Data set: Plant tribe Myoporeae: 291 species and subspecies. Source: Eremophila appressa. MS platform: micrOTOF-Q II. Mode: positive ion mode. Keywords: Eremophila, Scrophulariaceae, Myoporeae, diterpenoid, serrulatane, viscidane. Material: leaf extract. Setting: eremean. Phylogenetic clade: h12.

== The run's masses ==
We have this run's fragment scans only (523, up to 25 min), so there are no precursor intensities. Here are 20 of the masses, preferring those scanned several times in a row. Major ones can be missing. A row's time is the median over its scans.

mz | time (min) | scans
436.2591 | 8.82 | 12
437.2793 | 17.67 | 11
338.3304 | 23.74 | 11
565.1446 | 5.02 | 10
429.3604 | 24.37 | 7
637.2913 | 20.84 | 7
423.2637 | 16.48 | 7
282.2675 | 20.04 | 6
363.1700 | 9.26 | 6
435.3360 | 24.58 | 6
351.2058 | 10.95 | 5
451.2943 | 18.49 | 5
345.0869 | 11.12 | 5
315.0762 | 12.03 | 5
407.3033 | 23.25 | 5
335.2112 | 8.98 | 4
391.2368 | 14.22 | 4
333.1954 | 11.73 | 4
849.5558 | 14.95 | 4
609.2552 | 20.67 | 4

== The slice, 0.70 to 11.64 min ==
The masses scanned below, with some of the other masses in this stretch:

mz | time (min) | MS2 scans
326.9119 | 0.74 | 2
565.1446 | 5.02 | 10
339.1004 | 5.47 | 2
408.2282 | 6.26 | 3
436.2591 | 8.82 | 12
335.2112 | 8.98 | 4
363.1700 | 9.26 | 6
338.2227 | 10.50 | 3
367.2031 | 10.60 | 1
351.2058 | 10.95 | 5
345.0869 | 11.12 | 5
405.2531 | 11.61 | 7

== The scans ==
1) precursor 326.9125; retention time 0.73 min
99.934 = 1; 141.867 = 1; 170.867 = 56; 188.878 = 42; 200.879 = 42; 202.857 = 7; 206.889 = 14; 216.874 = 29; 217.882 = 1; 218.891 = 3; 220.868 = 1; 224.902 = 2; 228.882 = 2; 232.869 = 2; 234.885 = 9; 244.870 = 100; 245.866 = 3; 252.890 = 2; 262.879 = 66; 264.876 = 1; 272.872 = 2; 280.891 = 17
Reads as inorganic or metal-containing ion. (p = 0.80)

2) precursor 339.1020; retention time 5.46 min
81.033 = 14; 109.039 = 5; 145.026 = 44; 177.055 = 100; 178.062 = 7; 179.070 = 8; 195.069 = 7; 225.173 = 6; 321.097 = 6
[M+H-H2O]+ of C16H20O9; a weak lead is HY-N2723, COc1cc(C=CC(=O)OCC2OC(O)C(O)C(O)C2O)ccc1O or something close to it. (p = 0.51). Class: Cinnamic acids and derivatives.
Assigned peaks:
  81.033 C5H5O+
  145.026 C9H5O2+
  177.055 C10H9O3+
  179.070 C10H11O3+
  321.097 C16H17O7+
Structure candidates for C16H20O9 [M+H-H2O]+, most likely first:
  0.19 HY-N2723, COc1cc(C=CC(=O)OCC2OC(O)C(O)C(O)C2O)ccc1O
  0.14 Feruloyl Hexoside, COc1cc(C=CC(=O)OC2OC(CO)C(O)C(O)C2O)ccc1O
  0.67 none of these

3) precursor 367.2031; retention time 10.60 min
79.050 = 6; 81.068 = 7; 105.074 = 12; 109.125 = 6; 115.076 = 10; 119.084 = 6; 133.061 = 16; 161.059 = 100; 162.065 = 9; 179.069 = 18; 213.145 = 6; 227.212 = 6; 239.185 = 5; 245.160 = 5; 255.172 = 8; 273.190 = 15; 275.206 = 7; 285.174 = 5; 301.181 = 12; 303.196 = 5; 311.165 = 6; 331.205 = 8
Tentative composition C22H27N2O3+. (p = 0.69).
Assigned peaks:
  115.076 C6H11O2+
  119.084 C9H11+
  133.061 C4H9N2O3+
  161.059 C10H9O2+
  179.069 C10H11O3+
  301.181 C19H25O3+
  311.165 C20H23O3+

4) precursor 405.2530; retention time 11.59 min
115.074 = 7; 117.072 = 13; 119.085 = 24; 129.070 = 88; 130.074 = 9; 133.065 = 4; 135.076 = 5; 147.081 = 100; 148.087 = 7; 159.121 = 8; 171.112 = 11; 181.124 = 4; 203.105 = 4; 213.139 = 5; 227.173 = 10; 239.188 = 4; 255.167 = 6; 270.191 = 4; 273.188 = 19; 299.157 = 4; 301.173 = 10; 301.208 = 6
Tentative composition C26H33N2O2+. (p = 0.51).
Assigned peaks:
  115.074 C6H11O2+
  119.085 C9H11+
  129.070 C10H9+
  133.065 C9H9O+
  147.081 C10H11O+
  171.112 C8H15N2O2+
  213.139 C14H17N2+
  227.173 C12H23N2O2+
  301.173 C21H21N2+

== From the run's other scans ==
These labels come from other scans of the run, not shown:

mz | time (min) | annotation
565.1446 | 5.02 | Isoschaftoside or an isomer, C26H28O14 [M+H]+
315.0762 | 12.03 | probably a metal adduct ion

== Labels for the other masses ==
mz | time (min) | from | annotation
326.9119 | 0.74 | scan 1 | probably an inorganic or metal-containing ion
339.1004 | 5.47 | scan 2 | tentatively HY-N2723 or an isomer, C16H20O9 [M+H-H2O]+
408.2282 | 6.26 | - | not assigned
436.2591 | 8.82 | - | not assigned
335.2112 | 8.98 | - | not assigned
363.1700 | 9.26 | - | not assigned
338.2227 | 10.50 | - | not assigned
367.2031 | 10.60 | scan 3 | tentatively C22H27N2O3+
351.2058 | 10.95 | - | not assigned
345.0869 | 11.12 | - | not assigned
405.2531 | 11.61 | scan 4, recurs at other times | tentatively C26H33N2O2+ (perhaps background, or a peak's tail)
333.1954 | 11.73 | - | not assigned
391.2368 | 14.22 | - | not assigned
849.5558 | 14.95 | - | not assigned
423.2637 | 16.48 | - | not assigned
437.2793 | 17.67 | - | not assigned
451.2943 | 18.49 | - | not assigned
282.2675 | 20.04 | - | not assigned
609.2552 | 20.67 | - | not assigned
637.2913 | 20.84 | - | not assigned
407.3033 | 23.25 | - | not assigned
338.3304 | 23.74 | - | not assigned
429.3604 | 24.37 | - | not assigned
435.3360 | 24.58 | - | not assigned